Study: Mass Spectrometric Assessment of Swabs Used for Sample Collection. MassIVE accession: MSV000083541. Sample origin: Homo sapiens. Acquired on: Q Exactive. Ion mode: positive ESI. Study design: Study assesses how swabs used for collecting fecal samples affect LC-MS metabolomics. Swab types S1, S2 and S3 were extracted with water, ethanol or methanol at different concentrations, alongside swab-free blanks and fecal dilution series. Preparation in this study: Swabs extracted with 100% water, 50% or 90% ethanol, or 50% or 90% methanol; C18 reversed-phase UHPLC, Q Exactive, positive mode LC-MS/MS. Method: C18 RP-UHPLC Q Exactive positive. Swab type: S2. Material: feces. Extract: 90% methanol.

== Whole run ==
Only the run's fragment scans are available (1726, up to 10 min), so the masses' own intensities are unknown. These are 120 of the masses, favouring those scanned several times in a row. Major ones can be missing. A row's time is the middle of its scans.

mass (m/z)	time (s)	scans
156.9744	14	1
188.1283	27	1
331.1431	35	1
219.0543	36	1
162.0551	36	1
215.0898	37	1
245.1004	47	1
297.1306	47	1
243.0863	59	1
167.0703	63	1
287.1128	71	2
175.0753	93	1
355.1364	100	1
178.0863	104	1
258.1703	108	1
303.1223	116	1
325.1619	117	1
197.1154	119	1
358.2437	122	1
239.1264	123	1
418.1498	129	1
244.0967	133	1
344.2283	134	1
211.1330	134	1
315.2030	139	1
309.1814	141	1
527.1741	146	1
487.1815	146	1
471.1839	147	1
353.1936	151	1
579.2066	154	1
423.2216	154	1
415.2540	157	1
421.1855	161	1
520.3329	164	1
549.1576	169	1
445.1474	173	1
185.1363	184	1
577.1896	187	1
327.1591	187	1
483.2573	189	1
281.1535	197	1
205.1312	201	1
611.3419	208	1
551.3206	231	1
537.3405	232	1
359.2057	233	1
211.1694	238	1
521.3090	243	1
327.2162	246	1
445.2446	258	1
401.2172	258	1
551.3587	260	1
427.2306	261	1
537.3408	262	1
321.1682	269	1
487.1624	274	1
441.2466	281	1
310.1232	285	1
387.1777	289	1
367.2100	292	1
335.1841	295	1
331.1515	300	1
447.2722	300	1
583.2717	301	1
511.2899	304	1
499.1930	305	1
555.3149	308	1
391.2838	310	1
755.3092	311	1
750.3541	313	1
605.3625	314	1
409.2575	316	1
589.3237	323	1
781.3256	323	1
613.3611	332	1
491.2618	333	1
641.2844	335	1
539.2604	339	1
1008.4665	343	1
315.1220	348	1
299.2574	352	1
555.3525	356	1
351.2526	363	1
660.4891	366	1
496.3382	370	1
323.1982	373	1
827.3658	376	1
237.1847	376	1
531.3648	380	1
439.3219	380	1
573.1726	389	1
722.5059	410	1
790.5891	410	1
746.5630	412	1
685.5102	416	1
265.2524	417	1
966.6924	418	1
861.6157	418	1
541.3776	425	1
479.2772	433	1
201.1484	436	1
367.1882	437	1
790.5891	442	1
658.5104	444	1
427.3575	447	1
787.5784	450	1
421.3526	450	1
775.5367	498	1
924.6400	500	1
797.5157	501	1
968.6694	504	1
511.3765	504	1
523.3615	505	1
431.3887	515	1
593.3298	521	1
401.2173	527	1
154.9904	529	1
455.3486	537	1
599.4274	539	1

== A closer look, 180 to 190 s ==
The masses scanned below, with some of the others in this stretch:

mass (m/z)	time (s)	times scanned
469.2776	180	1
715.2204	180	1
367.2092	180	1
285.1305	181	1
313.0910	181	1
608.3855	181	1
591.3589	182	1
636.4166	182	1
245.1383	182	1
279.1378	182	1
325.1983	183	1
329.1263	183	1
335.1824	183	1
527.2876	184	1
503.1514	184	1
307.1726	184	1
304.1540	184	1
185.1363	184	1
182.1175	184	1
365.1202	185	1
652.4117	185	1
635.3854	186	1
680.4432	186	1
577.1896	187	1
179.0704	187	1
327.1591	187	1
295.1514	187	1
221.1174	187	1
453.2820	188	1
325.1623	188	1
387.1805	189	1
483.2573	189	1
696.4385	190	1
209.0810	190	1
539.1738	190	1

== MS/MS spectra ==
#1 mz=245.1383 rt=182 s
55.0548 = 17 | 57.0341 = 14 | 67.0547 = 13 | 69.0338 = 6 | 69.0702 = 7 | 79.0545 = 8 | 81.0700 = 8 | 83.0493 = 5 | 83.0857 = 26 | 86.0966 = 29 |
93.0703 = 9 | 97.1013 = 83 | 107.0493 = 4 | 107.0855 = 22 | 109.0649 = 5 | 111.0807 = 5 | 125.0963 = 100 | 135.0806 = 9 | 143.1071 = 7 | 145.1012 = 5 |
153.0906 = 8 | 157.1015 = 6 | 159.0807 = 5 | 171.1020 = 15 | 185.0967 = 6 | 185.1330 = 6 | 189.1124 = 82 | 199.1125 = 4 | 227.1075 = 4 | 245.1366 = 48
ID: Losses from the precursor: C6H10O5 to 83.0857. Fragments with one fitting formula: 125.0963 C8H13O+, 107.0855 C8H11+, 97.1013 C7H13+, 86.0966 C5H12N+, 83.0857 C6H11+. Often a marker: 86.0966 (leucine or isoleucine immonium); isomers are possible.

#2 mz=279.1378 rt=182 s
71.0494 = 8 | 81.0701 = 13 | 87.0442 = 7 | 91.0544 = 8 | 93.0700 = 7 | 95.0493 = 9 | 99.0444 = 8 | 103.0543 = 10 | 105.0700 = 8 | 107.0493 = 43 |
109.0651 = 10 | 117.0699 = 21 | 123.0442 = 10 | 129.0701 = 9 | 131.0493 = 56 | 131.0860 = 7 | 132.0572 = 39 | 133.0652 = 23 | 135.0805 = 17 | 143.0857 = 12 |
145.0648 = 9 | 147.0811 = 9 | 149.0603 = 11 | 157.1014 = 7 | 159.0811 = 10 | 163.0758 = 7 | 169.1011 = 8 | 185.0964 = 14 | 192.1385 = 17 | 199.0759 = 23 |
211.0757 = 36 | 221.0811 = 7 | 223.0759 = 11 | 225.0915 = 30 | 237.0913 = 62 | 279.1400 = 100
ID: Losses from the precursor: C3H6 to 237.0913, C4H8 to 223.0759, C5H8 to 211.0757. Assigned product ions: 237.0913 C16H13O2+, 131.0493 C9H7O+. Ion C19H19O2+, likely [M+H]+ of C19H18O2; structure open. (p = 0.79).
Chance of each structure:
Oc1ccc2cc1Oc1ccc(cc1)CCC=CC=CC2 as [M+H]+, p=26%
Oc1ccc2cc1Oc1ccc(cc1)CCC=CC(O)CC2 as [M+H-H2O]+, p=4%
not listed, p=70%

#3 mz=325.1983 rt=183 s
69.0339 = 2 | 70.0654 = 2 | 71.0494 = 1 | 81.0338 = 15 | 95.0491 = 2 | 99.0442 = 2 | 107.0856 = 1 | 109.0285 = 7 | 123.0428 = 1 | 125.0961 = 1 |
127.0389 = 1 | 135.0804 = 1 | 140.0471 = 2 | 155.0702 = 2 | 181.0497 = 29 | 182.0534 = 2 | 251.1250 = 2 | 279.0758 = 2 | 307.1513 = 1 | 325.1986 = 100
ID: Fragments with one fitting formula: 109.0285 C6H5O2+, 99.0442 C5H7O2+, 81.0338 C5H5O+, 70.0654 C4H8N+, 69.0339 C4H5O+.

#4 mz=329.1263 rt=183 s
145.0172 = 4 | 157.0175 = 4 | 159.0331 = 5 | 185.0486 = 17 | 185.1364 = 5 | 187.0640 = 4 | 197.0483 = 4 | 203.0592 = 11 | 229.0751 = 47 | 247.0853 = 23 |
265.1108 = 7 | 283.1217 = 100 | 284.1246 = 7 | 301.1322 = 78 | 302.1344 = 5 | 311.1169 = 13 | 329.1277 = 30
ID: Likely metal adduct ion. (p = 0.79)

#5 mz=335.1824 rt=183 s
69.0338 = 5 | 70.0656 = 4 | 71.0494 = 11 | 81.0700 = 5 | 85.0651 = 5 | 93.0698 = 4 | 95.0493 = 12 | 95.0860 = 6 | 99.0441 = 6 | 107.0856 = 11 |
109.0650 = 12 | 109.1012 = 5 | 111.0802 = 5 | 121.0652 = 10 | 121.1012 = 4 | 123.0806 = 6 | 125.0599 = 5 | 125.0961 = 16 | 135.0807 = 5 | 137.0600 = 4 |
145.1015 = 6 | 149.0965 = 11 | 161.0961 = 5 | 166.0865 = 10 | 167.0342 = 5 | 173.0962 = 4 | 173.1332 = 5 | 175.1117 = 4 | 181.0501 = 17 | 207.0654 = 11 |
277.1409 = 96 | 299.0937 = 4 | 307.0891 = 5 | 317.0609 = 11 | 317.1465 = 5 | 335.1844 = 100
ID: [M+Na]+ of C17H28O5; best candidate, uncertain: Arteether, CCOC1OC2OC3(C)CCC4C(C)CCC(C1C)C24OO3. A better scan would help confirm this. (p = 0.53).
Chance of each structure for C17H28O5 [M+Na]+:
Arteether, CCOC1OC2OC3(C)CCC4C(C)CCC(C1C)C24OO3, p=53%
not listed, p=47%

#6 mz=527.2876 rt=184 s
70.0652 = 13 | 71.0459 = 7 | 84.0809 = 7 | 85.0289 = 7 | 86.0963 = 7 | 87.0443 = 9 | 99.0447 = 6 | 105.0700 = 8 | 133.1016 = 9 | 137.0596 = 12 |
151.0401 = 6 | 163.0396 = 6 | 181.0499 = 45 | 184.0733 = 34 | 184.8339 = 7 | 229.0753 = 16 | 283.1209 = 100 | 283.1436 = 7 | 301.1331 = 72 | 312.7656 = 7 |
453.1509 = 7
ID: Fragments with one fitting formula: 133.1016 C10H13+, 105.0700 C8H9+, 87.0443 C4H7O2+, 84.0809 C5H10N+, 70.0652 C4H8N+.

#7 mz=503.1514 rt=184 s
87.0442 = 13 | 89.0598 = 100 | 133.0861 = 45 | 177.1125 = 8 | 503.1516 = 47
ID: Fragments with one fitting formula: 133.0861 C6H13O3+, 89.0598 C4H9O2+, 87.0442 C4H7O2+. Often a marker: 133.0861 (polyethylene glycol unit), 89.0598 (polyethylene glycol unit); isomers are possible. Candidate ion formulas, none certain: C20H27N2O13+, score 0.48; C23H28NaO11+, score 0.29.

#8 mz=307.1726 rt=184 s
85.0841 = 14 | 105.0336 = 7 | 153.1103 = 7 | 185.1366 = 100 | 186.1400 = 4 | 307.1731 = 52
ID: Candidate ion formulas, none certain: C18H27O2S+, score 0.53.

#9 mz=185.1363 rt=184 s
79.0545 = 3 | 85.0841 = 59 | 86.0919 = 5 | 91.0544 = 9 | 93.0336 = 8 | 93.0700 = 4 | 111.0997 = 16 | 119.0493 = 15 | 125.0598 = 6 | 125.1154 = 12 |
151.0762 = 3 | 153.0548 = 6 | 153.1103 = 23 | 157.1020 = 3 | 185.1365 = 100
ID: Losses from the precursor: CH4O to 153.1103, C2H4O2 to 125.1154.

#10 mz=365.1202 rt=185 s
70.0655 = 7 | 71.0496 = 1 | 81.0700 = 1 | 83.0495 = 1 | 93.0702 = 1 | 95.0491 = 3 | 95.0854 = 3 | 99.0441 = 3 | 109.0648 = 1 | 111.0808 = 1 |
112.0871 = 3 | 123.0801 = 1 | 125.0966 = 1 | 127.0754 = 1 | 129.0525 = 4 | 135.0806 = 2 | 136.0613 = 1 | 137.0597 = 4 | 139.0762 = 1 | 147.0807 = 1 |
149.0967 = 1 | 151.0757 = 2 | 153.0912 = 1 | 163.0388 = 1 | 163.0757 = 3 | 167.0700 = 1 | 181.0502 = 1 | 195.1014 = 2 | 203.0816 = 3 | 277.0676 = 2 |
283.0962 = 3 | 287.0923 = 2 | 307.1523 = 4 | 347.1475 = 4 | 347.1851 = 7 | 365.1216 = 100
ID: Fragments with one fitting formula: 112.0871 C5H10N3+, 99.0441 C5H7O2+, 95.0854 C7H11+, 95.0491 C6H7O+, 70.0655 C4H8N+. Often a marker: 70.0655 (proline immonium); isomers are possible.

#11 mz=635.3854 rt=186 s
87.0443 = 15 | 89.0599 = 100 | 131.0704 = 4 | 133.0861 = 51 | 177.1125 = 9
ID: Fragment formulas: 177.1125 C8H17O4+, 133.0861 C6H13O3+, 89.0599 C4H9O2+, 87.0443 C4H7O2+. [M+H]+ of C28H58O15; probably HO-PEG14-OH, OCCOCCOCCOCCOCCOCCOCCOCCOCCOCCOCCOCCOCCOCCO or a near isomer. (p = 0.81).
Chance of each structure for C28H58O15 [M+H]+:
HO-PEG14-OH, OCCOCCOCCOCCOCCOCCOCCOCCOCCOCCOCCOCCOCCOCCO, p=42%
not listed, p=58%

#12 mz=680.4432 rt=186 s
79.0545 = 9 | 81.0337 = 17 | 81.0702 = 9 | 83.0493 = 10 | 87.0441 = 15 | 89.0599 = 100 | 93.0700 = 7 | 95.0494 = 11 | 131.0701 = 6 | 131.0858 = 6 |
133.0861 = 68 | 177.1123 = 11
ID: [M+NH4]+ of C30H62O15; a weak lead is OCCOCCOCCOCCOCCOCCOCCCCOCCOCCOCCOCCOCCOCCOCCO or something close to it. A better scan would help confirm this. (p = 0.51)

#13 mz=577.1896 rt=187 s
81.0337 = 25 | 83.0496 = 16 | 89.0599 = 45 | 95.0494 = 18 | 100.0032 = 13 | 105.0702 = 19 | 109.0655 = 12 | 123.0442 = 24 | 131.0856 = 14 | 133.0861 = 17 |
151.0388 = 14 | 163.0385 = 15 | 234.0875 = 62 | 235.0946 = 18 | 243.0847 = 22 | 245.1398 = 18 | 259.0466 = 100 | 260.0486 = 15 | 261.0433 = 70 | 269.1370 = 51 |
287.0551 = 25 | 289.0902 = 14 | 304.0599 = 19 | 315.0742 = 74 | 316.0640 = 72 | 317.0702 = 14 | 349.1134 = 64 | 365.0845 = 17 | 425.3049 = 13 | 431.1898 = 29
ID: Peaks explained: 349.1134 C14H21O10+, 269.1370 C12H22NaO5+. Best ion formula, uncertain: C26H34NaO13+. (p = 0.59)

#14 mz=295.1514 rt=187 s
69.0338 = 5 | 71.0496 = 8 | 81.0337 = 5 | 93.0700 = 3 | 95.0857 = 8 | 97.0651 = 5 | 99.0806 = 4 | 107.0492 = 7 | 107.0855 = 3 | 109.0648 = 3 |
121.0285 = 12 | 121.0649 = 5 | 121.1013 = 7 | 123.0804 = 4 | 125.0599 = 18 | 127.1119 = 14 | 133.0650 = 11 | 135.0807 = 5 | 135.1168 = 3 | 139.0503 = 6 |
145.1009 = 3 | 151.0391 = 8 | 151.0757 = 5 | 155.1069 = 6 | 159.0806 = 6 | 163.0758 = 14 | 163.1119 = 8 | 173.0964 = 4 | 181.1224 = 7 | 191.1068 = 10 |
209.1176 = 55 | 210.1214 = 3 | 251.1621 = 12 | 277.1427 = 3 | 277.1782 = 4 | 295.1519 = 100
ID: Losses from the precursor: CO2 to 251.1621. Peaks explained: 209.1176 C12H17O3+, 125.0599 C7H9O2+. Ion C14H24NaO5+, likely [M+Na]+ of C14H24O5; structure open. (p = 0.80)

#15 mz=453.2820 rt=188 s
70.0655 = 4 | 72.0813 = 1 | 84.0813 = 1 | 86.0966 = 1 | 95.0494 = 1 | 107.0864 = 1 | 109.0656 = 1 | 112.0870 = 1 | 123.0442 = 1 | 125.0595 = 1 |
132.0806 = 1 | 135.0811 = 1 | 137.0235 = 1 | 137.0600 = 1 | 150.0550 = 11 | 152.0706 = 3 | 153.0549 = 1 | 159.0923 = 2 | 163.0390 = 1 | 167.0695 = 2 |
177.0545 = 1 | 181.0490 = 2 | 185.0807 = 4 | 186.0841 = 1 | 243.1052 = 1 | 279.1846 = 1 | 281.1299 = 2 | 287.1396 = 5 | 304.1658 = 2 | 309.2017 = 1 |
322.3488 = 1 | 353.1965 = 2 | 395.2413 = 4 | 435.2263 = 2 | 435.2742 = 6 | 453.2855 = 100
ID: Fragments with one fitting formula: 159.0923 C10H11N2+, 135.0811 C9H11O+, 123.0442 C7H7O2+, 95.0494 C6H7O+, 70.0655 C4H8N+. Often a marker: 159.0923 (tryptophan immonium), 70.0655 (proline immonium); isomers are possible.

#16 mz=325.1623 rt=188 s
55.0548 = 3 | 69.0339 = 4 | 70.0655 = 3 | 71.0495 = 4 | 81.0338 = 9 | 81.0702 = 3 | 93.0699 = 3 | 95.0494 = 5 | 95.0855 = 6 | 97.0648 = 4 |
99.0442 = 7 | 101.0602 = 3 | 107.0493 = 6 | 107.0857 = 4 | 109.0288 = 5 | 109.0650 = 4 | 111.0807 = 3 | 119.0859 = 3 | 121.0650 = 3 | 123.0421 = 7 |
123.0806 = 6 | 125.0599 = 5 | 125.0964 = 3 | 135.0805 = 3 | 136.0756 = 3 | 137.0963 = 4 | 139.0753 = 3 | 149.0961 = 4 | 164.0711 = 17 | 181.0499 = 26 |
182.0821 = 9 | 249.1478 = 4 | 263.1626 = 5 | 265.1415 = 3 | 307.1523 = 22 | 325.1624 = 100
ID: Losses from the precursor: H2O to 307.1523, C2H4O2 to 265.1415. Fragments with one fitting formula: 123.0806 C8H11O+, 107.0493 C7H7O+, 99.0442 C5H7O2+, 95.0855 C7H11+, 81.0338 C5H5O+.

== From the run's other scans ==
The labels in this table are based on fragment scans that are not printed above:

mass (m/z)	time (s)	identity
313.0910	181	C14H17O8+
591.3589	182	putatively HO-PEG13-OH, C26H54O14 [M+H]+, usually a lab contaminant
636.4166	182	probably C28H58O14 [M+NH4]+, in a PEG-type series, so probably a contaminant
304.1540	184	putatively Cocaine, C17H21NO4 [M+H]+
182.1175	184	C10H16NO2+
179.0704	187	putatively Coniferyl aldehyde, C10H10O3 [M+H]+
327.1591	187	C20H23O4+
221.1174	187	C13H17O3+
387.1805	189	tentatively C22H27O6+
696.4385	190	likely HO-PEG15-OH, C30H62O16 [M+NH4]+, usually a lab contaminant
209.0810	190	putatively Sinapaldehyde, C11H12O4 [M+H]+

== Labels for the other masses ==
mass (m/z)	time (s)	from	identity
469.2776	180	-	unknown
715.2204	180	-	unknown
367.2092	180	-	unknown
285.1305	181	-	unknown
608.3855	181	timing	probably [M+NH4]+ of the molecule that gives 591.3589 (putatively HO-PEG13-OH), usually a lab contaminant
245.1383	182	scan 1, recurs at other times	unknown (perhaps background, or a peak's tail)
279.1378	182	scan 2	probably C19H18O2 [M+H]+
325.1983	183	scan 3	unknown
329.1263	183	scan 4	probably a metal adduct ion
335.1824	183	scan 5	tentatively Arteether, C17H28O5 [M+Na]+
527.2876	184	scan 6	unknown
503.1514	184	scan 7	unknown
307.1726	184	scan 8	unknown
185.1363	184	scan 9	unknown
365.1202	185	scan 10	unknown
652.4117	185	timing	probably [M+NH4]+ of the molecule that gives 635.3854 (likely HO-PEG14-OH or an isomer), usually a lab contaminant
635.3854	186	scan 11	likely HO-PEG14-OH or an isomer, C28H58O15 [M+H]+, usually a lab contaminant
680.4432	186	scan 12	tentatively OCCOCCOCCOCCOCCOCCOCCCCOCCOCCOCCOCCOCCOCCOCCO or an isomer, C30H62O15 [M+NH4]+, usually a lab contaminant
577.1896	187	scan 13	tentatively C26H34NaO13+
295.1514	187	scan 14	probably C14H24O5 [M+Na]+
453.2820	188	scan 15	unknown
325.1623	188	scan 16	unknown
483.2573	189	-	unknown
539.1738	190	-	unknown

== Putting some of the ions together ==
- At 182 s, 2 masses probably come from one molecule, putatively HO-PEG13-OH (C26H54O14), usually a lab contaminant: 591.3589 [M+H]+ and 608.3855 [M+NH4]+.
- At 186 s, 2 masses probably come from one molecule, likely HO-PEG14-OH or an isomer (C28H58O15), usually a lab contaminant: 635.3854 [M+H]+ and 652.4117 [M+NH4]+.